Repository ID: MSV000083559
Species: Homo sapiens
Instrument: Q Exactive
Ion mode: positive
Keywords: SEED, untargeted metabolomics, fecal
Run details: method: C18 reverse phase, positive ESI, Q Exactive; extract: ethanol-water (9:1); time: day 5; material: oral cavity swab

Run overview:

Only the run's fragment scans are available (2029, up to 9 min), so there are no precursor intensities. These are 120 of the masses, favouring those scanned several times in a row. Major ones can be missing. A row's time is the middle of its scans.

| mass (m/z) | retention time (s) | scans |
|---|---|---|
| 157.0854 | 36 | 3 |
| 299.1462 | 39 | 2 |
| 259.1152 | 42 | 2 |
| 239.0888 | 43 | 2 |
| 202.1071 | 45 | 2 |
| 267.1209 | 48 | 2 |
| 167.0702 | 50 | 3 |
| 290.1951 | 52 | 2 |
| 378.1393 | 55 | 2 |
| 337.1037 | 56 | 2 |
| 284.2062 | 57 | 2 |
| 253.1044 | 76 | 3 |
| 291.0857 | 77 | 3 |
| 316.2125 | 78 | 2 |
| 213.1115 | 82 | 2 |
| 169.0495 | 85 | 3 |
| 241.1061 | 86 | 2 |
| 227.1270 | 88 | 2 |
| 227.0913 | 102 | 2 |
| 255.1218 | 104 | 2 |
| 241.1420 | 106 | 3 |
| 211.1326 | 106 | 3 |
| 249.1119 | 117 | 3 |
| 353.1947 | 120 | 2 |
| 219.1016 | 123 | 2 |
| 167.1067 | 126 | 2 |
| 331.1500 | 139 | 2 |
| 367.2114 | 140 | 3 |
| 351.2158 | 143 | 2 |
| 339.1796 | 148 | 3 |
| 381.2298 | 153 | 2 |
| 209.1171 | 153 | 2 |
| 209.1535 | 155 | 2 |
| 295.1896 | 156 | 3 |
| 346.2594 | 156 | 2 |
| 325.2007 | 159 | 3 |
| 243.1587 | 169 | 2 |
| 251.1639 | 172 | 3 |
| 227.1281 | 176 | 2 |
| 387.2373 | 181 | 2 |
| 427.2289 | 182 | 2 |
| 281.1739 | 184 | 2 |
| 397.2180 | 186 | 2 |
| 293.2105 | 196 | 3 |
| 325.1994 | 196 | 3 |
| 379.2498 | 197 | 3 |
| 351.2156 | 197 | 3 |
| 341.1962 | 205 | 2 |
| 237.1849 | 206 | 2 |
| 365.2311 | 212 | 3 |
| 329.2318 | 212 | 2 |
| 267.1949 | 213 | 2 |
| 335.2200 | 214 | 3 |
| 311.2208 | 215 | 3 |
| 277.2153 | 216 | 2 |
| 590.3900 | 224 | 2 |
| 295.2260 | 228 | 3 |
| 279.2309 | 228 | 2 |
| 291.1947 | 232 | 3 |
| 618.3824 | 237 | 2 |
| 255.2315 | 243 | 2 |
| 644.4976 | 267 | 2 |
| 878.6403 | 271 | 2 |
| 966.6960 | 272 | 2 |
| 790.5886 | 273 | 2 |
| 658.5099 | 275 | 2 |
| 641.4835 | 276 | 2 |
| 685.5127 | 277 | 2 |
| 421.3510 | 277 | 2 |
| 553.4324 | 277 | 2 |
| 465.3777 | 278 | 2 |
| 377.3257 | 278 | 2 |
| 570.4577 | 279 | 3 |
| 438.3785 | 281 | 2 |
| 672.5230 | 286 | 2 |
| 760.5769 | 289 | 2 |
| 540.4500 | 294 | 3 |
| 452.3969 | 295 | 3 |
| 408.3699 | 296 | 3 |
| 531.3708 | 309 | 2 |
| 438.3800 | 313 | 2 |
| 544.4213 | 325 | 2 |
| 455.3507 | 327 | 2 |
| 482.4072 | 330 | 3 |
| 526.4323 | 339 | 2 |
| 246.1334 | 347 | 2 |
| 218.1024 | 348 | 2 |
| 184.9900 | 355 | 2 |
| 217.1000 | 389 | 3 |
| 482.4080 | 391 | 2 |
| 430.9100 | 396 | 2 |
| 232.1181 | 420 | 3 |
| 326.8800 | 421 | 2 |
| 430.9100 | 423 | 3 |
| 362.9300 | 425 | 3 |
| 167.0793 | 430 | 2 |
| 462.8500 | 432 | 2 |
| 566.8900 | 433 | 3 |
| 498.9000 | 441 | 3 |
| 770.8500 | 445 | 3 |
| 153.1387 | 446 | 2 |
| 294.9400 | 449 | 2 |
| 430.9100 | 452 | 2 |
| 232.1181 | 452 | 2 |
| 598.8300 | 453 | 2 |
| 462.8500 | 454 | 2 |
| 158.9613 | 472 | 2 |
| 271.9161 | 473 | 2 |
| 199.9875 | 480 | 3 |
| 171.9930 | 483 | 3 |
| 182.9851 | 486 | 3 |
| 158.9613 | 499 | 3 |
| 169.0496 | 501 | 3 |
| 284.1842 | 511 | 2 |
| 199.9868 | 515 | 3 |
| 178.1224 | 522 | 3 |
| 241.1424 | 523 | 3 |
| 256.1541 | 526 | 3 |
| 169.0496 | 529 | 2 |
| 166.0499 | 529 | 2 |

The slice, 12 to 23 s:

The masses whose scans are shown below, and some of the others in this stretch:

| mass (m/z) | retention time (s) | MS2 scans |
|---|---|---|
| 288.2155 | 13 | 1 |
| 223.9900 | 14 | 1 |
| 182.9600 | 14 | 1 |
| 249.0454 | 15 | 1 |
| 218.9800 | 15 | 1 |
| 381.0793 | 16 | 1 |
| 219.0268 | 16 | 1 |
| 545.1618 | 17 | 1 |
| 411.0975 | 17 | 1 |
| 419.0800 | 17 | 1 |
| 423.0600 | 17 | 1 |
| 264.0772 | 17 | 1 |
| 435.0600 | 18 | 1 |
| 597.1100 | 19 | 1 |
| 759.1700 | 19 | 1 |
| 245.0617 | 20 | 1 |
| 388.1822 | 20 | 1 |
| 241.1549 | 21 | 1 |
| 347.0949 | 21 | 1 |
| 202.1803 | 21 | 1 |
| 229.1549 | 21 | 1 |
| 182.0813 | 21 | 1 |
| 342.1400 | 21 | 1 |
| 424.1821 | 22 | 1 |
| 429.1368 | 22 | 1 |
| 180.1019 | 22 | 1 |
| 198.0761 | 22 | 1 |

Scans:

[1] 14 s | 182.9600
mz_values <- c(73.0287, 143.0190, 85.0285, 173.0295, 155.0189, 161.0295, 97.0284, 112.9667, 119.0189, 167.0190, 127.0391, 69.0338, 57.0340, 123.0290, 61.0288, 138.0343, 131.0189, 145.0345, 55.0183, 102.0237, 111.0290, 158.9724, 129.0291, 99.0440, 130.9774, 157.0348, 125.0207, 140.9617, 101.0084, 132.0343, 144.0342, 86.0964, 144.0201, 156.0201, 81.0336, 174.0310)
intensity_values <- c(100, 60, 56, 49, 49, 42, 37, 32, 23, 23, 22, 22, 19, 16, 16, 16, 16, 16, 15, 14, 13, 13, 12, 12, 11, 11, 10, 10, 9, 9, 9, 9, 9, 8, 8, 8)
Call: No annotation.

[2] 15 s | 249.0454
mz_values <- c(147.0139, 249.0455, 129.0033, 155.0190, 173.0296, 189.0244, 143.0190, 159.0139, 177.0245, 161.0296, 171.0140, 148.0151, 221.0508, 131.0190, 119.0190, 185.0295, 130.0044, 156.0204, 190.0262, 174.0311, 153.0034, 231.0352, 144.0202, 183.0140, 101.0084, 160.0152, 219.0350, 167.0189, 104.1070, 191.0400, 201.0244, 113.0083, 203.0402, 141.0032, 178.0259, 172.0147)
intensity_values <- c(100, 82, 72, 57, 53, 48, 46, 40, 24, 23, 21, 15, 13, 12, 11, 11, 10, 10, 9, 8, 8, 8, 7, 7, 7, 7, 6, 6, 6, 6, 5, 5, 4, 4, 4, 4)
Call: Precursor loses CO to 221.0508, C2H4O2 to 189.0244, CH2O2 + H2O to 185.0295. Tentative formulas, best first: C6H9N4O7+ 0.16.

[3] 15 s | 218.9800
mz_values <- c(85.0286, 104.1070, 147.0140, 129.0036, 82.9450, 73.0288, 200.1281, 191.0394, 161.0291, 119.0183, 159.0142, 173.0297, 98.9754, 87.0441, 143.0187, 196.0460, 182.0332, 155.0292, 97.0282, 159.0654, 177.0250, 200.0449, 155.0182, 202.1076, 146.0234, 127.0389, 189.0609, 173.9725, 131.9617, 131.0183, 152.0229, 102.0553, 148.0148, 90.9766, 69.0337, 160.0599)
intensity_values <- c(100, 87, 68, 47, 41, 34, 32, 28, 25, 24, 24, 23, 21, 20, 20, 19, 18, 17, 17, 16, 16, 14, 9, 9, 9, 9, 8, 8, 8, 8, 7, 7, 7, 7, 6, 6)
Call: Likely inorganic or metal-containing ion. This scan alone may not settle the call. Estimated probability 0.78.

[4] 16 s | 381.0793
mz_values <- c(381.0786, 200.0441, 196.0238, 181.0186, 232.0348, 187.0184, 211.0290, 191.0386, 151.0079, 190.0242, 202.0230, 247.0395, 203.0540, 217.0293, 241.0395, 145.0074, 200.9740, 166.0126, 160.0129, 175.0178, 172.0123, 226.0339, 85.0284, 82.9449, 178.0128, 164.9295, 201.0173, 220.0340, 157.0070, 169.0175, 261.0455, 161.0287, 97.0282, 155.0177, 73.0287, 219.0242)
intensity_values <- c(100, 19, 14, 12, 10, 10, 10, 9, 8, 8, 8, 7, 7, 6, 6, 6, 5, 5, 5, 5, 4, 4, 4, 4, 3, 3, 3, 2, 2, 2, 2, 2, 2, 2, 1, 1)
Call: Ion formula probably C15H18NaO10+. This scan alone may not settle the call.

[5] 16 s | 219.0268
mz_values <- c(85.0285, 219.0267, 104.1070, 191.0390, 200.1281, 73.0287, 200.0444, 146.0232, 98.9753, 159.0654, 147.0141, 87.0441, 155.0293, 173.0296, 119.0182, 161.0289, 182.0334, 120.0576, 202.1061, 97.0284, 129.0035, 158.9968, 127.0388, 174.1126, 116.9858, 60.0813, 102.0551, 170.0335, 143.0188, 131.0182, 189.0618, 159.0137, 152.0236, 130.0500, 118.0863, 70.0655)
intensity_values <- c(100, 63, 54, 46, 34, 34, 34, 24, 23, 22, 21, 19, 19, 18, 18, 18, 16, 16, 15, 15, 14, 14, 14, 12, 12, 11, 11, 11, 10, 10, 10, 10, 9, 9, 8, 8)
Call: Ion formula probably C6H12KO6+. This scan alone may not settle the call. Much of the strong signal is not assigned to this ion.

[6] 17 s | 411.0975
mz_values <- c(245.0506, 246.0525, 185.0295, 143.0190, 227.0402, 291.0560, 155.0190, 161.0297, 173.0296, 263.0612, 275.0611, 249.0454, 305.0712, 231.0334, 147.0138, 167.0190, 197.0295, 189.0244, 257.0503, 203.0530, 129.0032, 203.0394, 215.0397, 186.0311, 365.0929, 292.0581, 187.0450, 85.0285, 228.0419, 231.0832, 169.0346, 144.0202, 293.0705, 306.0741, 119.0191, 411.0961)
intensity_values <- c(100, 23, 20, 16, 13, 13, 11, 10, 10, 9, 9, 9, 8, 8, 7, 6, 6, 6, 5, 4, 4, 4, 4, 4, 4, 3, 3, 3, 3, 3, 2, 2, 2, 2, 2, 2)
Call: Tentative formulas, best first: C16H19N4O7S+ 0.16.

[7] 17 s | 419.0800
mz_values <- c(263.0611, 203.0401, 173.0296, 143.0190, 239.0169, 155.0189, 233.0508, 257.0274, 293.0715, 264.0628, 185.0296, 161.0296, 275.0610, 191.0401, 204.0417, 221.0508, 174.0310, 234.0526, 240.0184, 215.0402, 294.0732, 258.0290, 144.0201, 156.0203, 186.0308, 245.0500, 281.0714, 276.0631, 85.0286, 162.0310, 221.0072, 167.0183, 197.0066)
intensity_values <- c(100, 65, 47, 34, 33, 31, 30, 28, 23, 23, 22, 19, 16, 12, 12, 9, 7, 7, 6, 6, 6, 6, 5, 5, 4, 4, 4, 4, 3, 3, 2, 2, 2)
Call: Precursor loses C6H10O5 to 257.0274, C6H12O6 to 239.0169.

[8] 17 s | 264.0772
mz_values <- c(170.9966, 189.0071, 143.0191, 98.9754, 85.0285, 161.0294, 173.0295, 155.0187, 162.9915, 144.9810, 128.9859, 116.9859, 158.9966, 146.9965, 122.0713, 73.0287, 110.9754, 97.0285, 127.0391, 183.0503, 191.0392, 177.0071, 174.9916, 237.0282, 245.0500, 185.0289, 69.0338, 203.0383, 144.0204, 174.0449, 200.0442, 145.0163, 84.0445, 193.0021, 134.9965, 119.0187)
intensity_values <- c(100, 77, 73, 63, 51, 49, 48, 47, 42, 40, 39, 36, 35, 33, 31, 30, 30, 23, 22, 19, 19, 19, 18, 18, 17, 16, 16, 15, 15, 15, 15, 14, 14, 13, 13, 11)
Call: Fragments with one fitting formula: 85.0285 C4H5O2+, 84.0445 C4H6NO+, 73.0287 C3H5O2+.

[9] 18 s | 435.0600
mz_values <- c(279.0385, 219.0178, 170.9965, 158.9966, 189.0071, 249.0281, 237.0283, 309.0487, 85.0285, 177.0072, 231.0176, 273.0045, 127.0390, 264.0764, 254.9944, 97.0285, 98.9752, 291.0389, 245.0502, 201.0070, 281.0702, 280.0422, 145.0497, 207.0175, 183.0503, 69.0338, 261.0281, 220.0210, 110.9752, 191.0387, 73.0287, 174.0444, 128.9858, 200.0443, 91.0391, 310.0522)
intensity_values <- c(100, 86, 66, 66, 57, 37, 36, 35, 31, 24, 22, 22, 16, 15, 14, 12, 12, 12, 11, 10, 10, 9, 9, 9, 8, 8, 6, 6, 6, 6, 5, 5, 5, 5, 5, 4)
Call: Likely metal adduct ion. Estimated probability 0.52.

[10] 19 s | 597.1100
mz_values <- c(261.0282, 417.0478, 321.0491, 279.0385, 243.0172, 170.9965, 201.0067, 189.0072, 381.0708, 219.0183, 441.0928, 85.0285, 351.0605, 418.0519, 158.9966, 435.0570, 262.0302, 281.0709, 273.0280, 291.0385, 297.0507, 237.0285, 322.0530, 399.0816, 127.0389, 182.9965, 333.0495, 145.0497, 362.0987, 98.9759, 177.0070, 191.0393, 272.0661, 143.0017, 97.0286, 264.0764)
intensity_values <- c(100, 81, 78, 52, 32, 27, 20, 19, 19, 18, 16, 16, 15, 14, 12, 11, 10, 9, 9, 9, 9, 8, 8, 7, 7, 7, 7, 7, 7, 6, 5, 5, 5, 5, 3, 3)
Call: Precursor loses C6H10O5 to 435.0570, C6H12O6 to 417.0478. Fragments with one fitting formula: 85.0285 C4H5O2+.

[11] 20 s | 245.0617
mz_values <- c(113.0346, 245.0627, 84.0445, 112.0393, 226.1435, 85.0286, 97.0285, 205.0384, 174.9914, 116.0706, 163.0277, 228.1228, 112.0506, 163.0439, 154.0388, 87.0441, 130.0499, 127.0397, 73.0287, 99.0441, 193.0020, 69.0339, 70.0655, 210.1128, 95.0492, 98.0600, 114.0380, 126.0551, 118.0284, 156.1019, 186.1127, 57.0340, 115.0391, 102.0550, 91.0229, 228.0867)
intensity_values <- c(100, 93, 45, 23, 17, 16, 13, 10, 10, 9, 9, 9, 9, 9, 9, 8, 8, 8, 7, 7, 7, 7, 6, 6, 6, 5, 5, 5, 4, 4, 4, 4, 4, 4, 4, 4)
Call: Ion formula probably C8H14NaO7+. This scan alone may not settle the call. Much of the strong signal is not assigned to this ion.

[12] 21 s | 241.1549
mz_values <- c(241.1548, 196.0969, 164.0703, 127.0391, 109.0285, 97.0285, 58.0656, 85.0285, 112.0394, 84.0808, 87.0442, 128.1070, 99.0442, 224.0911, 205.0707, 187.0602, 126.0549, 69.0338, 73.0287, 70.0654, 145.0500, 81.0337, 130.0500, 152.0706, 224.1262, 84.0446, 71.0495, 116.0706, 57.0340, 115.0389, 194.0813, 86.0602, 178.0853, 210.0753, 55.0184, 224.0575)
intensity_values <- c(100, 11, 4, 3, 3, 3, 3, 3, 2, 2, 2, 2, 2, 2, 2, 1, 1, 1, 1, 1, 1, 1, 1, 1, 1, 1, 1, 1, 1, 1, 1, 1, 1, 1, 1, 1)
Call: Ion formula probably C12H21N2O3+. Estimated probability 0.78.
Assigned peaks:
55.0184 C3H3O+
57.0340 C3H5O+
58.0656 C3H8N+
69.0338 C4H5O+
70.0654 C4H8N+
71.0495 C4H7O+
73.0287 C3H5O2+
81.0337 C5H5O+
84.0446 C4H6NO+
84.0808 C5H10N+
85.0285 C4H5O2+
86.0602 C4H8NO+
87.0442 C4H7O2+
97.0285 C5H5O2+
99.0442 C5H7O2+
109.0285 C6H5O2+
112.0394 C5H6NO2+
115.0389 C5H7O3+
116.0706 C5H10NO2+
126.0549 C6H8NO2+
127.0391 C6H7O3+
128.1070 C7H14NO+
130.0500 C5H8NO3+
152.0706 C8H10NO2+
164.0703 C9H10NO2+
178.0853 C10H12NO2+
196.0969 C10H14NO3+
241.1548 precursor

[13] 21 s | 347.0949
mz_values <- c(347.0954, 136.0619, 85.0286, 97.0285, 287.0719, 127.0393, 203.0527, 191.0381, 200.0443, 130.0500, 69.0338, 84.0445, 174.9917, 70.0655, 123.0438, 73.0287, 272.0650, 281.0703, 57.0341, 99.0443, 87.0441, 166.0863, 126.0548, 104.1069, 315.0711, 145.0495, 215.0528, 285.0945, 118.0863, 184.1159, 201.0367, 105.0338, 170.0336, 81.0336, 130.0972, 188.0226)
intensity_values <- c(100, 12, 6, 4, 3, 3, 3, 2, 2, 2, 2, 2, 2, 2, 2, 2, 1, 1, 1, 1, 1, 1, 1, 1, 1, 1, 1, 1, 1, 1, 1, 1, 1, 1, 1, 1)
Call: Precursor loses C2H5NO2 to 272.0650, C5H8O4 to 215.0528. Fragments with one fitting formula: 130.0500 C5H8NO3+, 118.0863 C5H12NO2+, 104.1069 C5H14NO+, 87.0441 C4H7O2+, 85.0286 C4H5O2+, 84.0445 C4H6NO+, 73.0287 C3H5O2+, 70.0655 C4H8N+, 57.0341 C3H5O+. Often a marker: 84.0445 (glutamate or glutamine fragment), 70.0655 (proline immonium); isomers are possible.

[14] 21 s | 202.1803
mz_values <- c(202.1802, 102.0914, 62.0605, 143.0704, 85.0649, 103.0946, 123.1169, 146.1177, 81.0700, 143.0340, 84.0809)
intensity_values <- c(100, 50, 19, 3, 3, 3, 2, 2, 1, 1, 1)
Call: [M+H]+, C11H23NO2, OC1CC(C)(C)N(CCO)C(C)(C)C1, 4-Hydroxy-1-(2-hydroxyethyl)-2,2,6,6-tetramethylpiperidine [level 2].
Assigned peaks:
62.0605 C2H8NO+
81.0700 C6H9+
84.0809 C5H10N+ tetrahydropyridinium (piperidine type)
85.0649 C5H9O+
102.0914 C5H12NO+
123.1169 C9H15+
146.1177 C7H16NO2+
202.1802 precursor

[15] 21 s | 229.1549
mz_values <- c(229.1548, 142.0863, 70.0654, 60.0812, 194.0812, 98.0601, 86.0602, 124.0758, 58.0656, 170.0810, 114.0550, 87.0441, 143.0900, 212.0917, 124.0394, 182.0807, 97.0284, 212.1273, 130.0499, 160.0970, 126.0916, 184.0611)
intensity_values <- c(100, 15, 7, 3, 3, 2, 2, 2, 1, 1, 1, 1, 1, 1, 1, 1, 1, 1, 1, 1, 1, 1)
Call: [M]+ of C11H21N2O3, probably Tmap, CC(C(=O)N1CCCC1C(=O)[O-])[N+](C)(C)C. Estimated probability 0.79.
Ranked candidates for C11H20N2O3 [M]+:
79% Tmap, CC(C(=O)N1CCCC1C(=O)[O-])[N+](C)(C)C
21% something else
Assigned peaks:
58.0656 C3H8N+
60.0812 C3H10N+ protonated trimethylamine
70.0654 C4H8N+ pyrrolinium (proline/pyrrolidine immonium)
86.0602 C4H8NO+
87.0441 C4H7O2+
97.0284 C5H5O2+
98.0601 C5H8NO+
114.0550 C5H8NO2+
124.0394 C6H6NO2+
124.0758 C7H10NO+
126.0916 C7H12NO+
130.0499 C5H8NO3+
142.0863 C7H12NO2+
160.0970 C7H14NO3+
170.0810 C8H12NO3+
212.1273 C11H18NO3+
229.1548 precursor

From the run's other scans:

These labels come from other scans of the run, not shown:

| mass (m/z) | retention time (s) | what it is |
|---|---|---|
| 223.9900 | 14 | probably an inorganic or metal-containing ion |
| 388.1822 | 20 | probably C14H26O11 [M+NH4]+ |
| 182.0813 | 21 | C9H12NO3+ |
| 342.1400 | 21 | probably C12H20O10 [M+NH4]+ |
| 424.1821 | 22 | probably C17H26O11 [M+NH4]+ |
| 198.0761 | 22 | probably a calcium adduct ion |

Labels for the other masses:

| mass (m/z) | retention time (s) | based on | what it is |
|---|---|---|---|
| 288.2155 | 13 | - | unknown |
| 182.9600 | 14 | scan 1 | unknown |
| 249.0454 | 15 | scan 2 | unknown |
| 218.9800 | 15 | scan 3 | probably an inorganic or metal-containing ion |
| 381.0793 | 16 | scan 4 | tentatively C15H18NaO10+ |
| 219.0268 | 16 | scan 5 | tentatively C6H12KO6+ (the spectrum may be mixed) |
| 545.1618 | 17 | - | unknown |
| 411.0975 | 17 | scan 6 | unknown |
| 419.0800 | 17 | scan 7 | unknown |
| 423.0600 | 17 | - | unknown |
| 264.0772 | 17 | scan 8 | unknown |
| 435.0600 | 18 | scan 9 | probably a metal adduct ion |
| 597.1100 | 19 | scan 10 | unknown |
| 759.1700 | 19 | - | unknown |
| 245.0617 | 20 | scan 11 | tentatively C8H14NaO7+ (the spectrum may be mixed) |
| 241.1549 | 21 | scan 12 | tentatively C12H21N2O3+ |
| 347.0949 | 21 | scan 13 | unknown |
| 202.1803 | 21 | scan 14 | putatively 4-Hydroxy-1-(2-hydroxyethyl)-2,2,6,6-tetramethylpiperidine, C11H23NO2 [M+H]+, usually a lab contaminant |
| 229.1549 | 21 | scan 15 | likely Tmap, C11H21N2O3 [M]+ |
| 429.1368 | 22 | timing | probably [M+Na]+ of the molecule that gives 424.1821 (C17H26O11) |
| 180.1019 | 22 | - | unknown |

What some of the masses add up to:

- At 22 s, 2 masses probably come from one molecule, C17H26O11: 424.1821 [M+NH4]+ and 429.1368 [M+Na]+.